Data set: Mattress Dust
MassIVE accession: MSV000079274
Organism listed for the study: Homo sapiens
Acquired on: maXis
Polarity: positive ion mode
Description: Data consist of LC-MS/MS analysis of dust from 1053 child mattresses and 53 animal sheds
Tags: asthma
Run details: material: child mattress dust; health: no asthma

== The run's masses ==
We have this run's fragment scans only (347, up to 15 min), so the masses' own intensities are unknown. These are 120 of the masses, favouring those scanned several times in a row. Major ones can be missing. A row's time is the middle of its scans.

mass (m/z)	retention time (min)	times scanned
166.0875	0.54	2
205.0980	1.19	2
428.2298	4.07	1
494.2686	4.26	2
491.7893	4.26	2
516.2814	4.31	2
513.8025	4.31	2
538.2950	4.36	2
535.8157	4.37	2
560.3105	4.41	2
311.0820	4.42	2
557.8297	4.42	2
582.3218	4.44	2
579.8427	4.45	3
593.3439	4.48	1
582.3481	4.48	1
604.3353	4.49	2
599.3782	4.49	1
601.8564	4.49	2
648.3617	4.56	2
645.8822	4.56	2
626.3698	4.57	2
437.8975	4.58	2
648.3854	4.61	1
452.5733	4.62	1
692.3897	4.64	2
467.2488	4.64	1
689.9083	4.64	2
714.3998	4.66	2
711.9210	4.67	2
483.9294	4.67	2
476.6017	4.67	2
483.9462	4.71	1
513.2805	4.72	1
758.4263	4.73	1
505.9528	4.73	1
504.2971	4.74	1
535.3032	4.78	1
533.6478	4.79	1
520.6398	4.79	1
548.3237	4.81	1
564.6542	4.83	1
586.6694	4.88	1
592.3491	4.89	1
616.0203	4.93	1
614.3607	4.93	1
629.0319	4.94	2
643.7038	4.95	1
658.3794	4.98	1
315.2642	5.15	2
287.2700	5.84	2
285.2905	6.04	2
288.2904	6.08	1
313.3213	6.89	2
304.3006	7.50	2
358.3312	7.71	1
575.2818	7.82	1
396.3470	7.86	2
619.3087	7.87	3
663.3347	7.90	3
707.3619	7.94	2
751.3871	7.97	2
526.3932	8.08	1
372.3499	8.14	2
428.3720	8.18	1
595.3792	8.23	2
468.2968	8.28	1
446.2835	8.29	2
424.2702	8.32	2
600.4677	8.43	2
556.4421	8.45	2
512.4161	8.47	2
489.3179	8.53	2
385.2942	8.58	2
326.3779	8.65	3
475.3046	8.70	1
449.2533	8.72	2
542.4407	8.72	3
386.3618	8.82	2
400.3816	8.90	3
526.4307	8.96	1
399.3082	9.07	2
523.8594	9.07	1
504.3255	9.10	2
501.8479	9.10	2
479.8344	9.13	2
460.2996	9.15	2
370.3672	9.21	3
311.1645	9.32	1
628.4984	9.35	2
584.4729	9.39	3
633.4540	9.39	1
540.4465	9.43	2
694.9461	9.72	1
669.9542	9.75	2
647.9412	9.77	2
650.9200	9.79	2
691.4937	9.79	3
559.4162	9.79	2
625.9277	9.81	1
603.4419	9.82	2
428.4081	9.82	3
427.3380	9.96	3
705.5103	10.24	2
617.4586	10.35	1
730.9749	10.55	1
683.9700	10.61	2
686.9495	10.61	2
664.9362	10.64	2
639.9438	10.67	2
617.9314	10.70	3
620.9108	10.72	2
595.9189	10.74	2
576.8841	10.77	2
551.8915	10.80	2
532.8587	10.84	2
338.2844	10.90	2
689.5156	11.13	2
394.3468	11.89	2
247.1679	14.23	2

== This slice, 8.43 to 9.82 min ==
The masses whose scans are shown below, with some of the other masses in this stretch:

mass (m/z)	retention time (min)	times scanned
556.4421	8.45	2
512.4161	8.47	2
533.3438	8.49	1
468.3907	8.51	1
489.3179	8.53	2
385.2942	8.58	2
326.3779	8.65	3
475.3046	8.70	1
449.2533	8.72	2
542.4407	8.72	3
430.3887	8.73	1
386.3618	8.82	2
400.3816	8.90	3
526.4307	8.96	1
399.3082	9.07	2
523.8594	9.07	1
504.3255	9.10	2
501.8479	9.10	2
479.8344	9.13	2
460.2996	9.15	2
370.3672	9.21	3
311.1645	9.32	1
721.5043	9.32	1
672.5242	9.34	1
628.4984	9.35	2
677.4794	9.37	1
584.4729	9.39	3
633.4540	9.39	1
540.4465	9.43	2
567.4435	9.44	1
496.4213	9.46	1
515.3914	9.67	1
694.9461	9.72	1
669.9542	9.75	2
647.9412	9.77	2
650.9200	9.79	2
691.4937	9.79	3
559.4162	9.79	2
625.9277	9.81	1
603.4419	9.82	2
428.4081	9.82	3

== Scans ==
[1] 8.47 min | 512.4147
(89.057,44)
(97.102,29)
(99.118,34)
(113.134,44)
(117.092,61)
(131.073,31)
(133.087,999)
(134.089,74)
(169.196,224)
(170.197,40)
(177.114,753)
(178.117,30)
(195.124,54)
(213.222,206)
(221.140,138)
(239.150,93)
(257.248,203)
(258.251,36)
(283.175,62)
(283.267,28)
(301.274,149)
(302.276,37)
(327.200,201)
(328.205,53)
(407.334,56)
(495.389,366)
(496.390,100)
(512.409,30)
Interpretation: [M+NH4]+ of C26H54O8; a weak lead is Dodecylheptaglycol, CCCCCCCCCCCCOCCOCCOCCOCCOCCOCCOCCO or something close to it. (p = 0.64).
Annotated peaks:
  113.134: C8H17+
  117.092: C6H13O2+
  169.196: C12H25+
  195.124: C8H19O5+
  213.222: C14H29O+
  239.150: C10H23O6+
  257.248: C16H33O2+
  283.175: C12H27O7+
  327.200: C14H31O8+
  407.334: C22H47O6+
  495.389: C26H55O8+

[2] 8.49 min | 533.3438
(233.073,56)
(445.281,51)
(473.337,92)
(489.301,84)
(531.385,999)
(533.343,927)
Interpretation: Elutes with scan 1, and together they fit one molecule, C26H54O8, as [M+NH4]+ there and [M+K]+ here. The ion is then C26H54KO8+.

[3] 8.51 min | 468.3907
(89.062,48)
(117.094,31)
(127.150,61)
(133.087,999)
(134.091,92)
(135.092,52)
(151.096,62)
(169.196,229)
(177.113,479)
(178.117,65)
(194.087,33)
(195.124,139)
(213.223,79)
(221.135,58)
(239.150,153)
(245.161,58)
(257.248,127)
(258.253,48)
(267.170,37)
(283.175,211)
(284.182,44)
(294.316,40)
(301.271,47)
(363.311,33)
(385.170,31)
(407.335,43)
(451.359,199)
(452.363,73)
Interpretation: [M+NH4]+ of C24H50O7; a weak lead is Hexaethylene glycol monododecyl ether, CCCCCCCCCCCCOCCOCCOCCOCCOCCOCCO or something close to it. (p = 0.53). Class: Organooxygen compounds.
Annotated peaks:
  127.150: C9H19+
  151.096: C6H15O4+
  169.196: C12H25+
  195.124: C8H19O5+
  213.223: C14H29O+
  239.150: C10H23O6+
  257.248: C16H33O2+
  283.175: C12H27O7+
  407.335: C22H47O6+
  451.359: C24H51O7+

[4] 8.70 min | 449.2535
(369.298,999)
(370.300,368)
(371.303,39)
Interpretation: [M+Na]+ of C20H42O7S; probably 2-[2-(2-tetradecoxyethoxy)ethoxy]ethyl hydrogen sulfate, CCCCCCCCCCCCCCOCCOCCOCCOS(=O)(=O)O or a near isomer. (p = 0.79).
Annotated peaks:
  369.298: C20H42NaO4+

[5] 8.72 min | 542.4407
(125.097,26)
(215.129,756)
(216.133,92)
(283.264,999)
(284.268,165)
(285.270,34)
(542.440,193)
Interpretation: Ion formula probably C31H60NO6+. (p = 0.67).
Candidates for C31H60NO6 [M]+, with the chance of each:
  CCCCCCCCCCCCCCCC(=O)OCC[N+](C)(C)CCOC(=O)CCCCCCCC(=O)O (in silico): 0.15
  other: 0.85
Annotated peaks:
  215.129: C11H19O4+
  283.264: C18H35O2+
  542.440: precursor

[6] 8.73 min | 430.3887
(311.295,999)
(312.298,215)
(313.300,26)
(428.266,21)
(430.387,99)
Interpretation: [M]+ of C25H52NO4; a weak lead is bis(2-hydroxyethyl)-methyl-(2-octadecanoyloxyethyl)azanium, CCCCCCCCCCCCCCCCCC(=O)OCC[N+](C)(CCO)CCO or something close to it. (p = 0.62).
Annotated peaks:
  311.295: C20H39O2+
  430.387: precursor

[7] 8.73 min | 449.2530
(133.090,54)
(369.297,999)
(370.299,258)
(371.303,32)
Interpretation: [M+Na]+ of C20H42O7S; probably 2-[2-(2-tetradecoxyethoxy)ethoxy]ethyl hydrogen sulfate, CCCCCCCCCCCCCCOCCOCCOCCOS(=O)(=O)O or a near isomer. (p = 0.79).
Annotated peaks:
  369.297: C20H42NaO4+

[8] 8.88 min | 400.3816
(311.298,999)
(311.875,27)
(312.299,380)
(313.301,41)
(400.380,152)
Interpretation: [M]+ of C24H50NO3; a weak lead is 2-hydroxyethyl-dimethyl-(2-octadecanoyloxyethyl)azanium, CCCCCCCCCCCCCCCCCC(=O)OCC[N+](C)(C)CCO or something close to it. (p = 0.59).
Annotated peaks:
  311.298: C20H39O2+
  400.380: precursor

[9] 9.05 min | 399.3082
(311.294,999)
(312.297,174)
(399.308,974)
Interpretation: [M+Na]+ of C21H44O5; a weak lead is 2-[2-[2-(2-tridecan-7-yloxyethoxy)ethoxy]ethoxy]ethanol, CCCCCCC(CCCCCC)OCCOCCOCCOCCO or something close to it. This ion alone may not settle the call. (p = 0.52).
Annotated peaks:
  311.294: C20H39O2+
  399.308: precursor

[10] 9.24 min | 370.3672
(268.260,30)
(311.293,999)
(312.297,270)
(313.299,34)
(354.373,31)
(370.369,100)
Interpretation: [M]+ of C23H48NO2; probably Choline stearate, CCCCCCCCCCCCCCCCCC(=O)OCC[N+](C)(C)C or a near isomer. (p = 0.80).
Annotated peaks:
  311.293: C20H39O2+
  370.369: precursor

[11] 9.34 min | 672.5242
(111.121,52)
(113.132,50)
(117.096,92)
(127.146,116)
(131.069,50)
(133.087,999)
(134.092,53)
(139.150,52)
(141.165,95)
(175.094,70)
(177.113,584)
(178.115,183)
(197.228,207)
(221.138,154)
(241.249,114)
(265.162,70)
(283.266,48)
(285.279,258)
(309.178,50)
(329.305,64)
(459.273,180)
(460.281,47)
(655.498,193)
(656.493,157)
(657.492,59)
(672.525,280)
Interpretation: [M+NH4]+ of C34H70O11; a weak lead is CCCCCCCCCCCCCCOCCOCCOCCOCCOCCOCCOCCOCCOCCOCCO or something close to it. (p = 0.51). Class: Organooxygen compounds.
Annotated peaks:
  113.132: C8H17+
  131.069: C6H11O3+
  141.165: C10H21+
  197.228: C14H29+
  283.266: C18H35O2+
  285.279: C18H37O2+
  329.305: C20H41O3+
  655.498: C34H71O11+
  656.493: C33H70NO11+
  672.525: precursor

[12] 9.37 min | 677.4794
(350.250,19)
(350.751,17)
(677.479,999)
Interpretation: Elutes with scan 11, and together they fit one molecule, C34H70O11, as [M+NH4]+ there and [M+Na]+ here. That would make the ion C34H70NaO11+.

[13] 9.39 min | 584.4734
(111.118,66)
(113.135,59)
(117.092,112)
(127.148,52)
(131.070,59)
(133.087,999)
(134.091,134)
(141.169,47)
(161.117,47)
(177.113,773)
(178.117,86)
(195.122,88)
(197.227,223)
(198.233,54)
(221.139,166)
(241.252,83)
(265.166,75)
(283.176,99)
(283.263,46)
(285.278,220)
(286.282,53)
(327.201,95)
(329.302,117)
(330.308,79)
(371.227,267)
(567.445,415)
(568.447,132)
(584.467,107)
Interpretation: [M+NH4]+ of C30H62O9; a weak lead is CCCCCCCCCCCCCCOCCOCCOCCOCCOCCOCCOCCOCCO or something close to it. (p = 0.52).
Annotated peaks:
  111.118: C8H15+
  117.092: C6H13O2+
  127.148: C9H19+
  131.070: C6H11O3+
  161.117: C8H17O3+
  195.122: C8H19O5+
  197.227: C14H29+
  241.252: C16H33O+
  265.166: C12H25O6+
  283.176: C12H27O7+
  283.263: C18H35O2+
  285.278: C18H37O2+
  327.201: C14H31O8+
  371.227: C16H35O9+
  567.445: C30H63O9+
  584.467: precursor

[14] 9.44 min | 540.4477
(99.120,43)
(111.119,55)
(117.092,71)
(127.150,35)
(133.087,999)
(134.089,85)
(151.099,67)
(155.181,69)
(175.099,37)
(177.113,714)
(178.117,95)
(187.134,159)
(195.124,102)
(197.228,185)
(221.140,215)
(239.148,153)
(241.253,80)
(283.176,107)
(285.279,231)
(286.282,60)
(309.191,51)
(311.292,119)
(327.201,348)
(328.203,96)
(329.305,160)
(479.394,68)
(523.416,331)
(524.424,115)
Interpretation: C28H62NO8+; most likely C28H58O8 as [M+NH4]+. No structure assigned. A better scan would help confirm this. (p = 0.83).
Candidates for C28H58O8 [M+NH4]+, with the chance of each:
  CCCCCCCCCCCCCCOCCOCCOCCOCCOCCOCCOCCO: 0.36
  other: 0.64
Annotated peaks:
  117.092: C6H13O2+
  155.181: C11H23+
  187.134: C10H19O3+
  195.124: C8H19O5+
  197.228: C14H29+
  239.148: C10H23O6+
  241.253: C16H33O+
  283.176: C12H27O7+
  285.279: C18H37O2+
  327.201: C14H31O8+
  479.394: C26H55O7+
  523.416: C28H59O8+

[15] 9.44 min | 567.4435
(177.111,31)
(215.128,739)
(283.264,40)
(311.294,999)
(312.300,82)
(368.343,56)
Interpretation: Comes out with scan 13, and together they fit one molecule, C30H62O9, as [M+NH4]+ there and [M+H]+ here. The ion is then C30H63O9+.
Candidates for C30H62O9 [M+H]+, with the chance of each:
  CCCCCCCCCCCCCCOCCOCCOCCOCCOCCOCCOCCOCCO: 0.35
  other: 0.65
Annotated peaks:
  215.128: C11H19O4+
  311.294: C20H39O2+

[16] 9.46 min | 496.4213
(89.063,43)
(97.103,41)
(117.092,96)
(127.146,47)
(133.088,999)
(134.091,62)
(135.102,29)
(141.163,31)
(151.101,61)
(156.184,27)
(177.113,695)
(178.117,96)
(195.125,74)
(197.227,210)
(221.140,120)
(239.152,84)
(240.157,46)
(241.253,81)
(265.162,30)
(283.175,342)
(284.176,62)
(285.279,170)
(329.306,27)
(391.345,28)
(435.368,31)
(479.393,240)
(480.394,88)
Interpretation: C26H58NO7+; most likely C26H54O7 as [M+NH4]+. No structure assigned. A better scan would help confirm this. (p = 0.88).
Candidates for C26H54O7 [M+NH4]+, with the chance of each:
  3,6,9,12,15,18-Hexaoxadotriacontan-1-ol, CCCCCCCCCCCCCCOCCOCCOCCOCCOCCOCCO: 0.35
  CCCCCCCCCCCCC(C)OCCOCCOCCOCCOCCOCCO (in silico): 0.06
  other: 0.59
Annotated peaks:
  117.092: C6H13O2+
  127.146: C9H19+
  197.227: C14H29+
  240.157: C13H22NO3+
  241.253: C16H33O+
  283.175: C12H27O7+
  479.393: C26H55O7+

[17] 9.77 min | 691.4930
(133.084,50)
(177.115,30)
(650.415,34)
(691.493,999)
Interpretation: Ion formula probably C35H72NaO11+. This ion alone may not settle the call.

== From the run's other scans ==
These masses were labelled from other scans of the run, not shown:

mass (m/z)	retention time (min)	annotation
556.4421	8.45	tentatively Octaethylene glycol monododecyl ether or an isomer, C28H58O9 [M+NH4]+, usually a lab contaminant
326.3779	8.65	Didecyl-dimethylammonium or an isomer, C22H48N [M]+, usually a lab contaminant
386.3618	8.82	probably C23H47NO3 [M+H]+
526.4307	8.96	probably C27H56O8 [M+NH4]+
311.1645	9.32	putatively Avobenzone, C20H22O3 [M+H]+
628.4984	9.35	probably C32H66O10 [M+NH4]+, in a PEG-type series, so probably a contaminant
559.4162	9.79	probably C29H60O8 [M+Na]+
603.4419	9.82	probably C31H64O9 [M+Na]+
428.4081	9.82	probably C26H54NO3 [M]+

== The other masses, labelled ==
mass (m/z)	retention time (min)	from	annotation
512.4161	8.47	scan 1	tentatively Dodecylheptaglycol or an isomer, C26H54O8 [M+NH4]+, usually a lab contaminant
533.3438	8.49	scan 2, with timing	probably [M+K]+ of the molecule that gives 512.4161 (tentatively Dodecylheptaglycol or an isomer), usually a lab contaminant
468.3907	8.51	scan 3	tentatively Hexaethylene glycol monododecyl ether or an isomer, C24H50O7 [M+NH4]+, usually a lab contaminant
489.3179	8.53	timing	probably [M+K]+ of the molecule that gives 468.3907 (tentatively Hexaethylene glycol monododecyl ether or an isomer), usually a lab contaminant
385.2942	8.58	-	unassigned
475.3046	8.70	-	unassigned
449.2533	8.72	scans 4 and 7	likely 2-[2-(2-tetradecoxyethoxy)ethoxy]ethyl hydrogen sulfate or an isomer, C20H42O7S [M+Na]+, usually a lab contaminant
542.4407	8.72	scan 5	tentatively C31H60NO6+
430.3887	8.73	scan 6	tentatively bis(2-hydroxyethyl)-methyl-(2-octadecanoyloxyethyl)azanium or an isomer, C25H52NO4 [M]+, usually a lab contaminant
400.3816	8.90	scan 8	tentatively 2-hydroxyethyl-dimethyl-(2-octadecanoyloxyethyl)azanium or an isomer, C24H50NO3 [M]+, usually a lab contaminant
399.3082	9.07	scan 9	tentatively 2-[2-[2-(2-tridecan-7-yloxyethoxy)ethoxy]ethoxy]ethanol or an isomer, C21H44O5 [M+Na]+, usually a lab contaminant
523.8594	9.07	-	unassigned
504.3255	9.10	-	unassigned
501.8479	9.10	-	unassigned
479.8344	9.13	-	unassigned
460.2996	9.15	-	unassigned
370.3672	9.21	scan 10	likely Choline stearate or an isomer, C23H48NO2 [M]+
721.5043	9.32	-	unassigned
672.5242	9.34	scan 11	tentatively CCCCCCCCCCCCCCOCCOCCOCCOCCOCCOCCOCCOCCOCCOCCO or an isomer, C34H70O11 [M+NH4]+, usually a lab contaminant
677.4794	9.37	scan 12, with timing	probably [M+Na]+ of the molecule that gives 672.5242 (C34H70O11), usually a lab contaminant
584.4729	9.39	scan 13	tentatively CCCCCCCCCCCCCCOCCOCCOCCOCCOCCOCCOCCOCCO or an isomer, C30H62O9 [M+NH4]+, usually a lab contaminant
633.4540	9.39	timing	probably [M+Na]+ of the molecule that gives 628.4984 (C32H66O10), in a PEG-type series, so probably a contaminant
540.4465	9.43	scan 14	probably C28H58O8 [M+NH4]+, in a PEG-type series, so probably a contaminant
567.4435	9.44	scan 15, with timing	probably [M+H]+ of the molecule that gives 584.4729 (tentatively CCCCCCCCCCCCCCOCCOCCOCCOCCOCCOCCOCCOCCO or an isomer), usually a lab contaminant
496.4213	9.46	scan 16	probably C26H54O7 [M+NH4]+, in a PEG-type series, so probably a contaminant
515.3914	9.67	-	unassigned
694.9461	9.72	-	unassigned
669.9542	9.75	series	likely a PEG-type polymer or detergent, one of a series 44.026 Da apart in neutral mass
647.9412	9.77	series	likely a PEG-type polymer or detergent, one of a series 44.026 Da apart in neutral mass
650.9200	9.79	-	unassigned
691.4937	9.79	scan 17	tentatively C35H72NaO11+
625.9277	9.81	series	likely a PEG-type polymer or detergent, one of a series 44.026 Da apart in neutral mass

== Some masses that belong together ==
- At 8.47 min, 2 masses probably come from one molecule, tentatively Dodecylheptaglycol or an isomer (C26H54O8), usually a lab contaminant: 512.4161 [M+NH4]+ and 533.3438 [M+K]+.
- At 8.51 min, 2 masses probably come from one molecule, tentatively Hexaethylene glycol monododecyl ether or an isomer (C24H50O7), usually a lab contaminant: 468.3907 [M+NH4]+ and 489.3179 [M+K]+.
- At 9.34 min, 2 masses probably come from one molecule, tentatively CCCCCCCCCCCCCCOCCOCCOCCOCCOCCOCCOCCOCCOCCOCCO or an isomer (C34H70O11), usually a lab contaminant: 672.5242 [M+NH4]+ and 677.4794 [M+Na]+.
- At 9.35 min, 2 masses probably come from one molecule, C32H66O10, in a PEG-type series, so probably a contaminant: 628.4984 [M+NH4]+ and 633.4540 [M+Na]+.
- At 9.39 min, 2 masses probably come from one molecule, tentatively CCCCCCCCCCCCCCOCCOCCOCCOCCOCCOCCOCCOCCO or an isomer (C30H62O9), usually a lab contaminant: 584.4729 [M+NH4]+ and 567.4435 [M+H]+.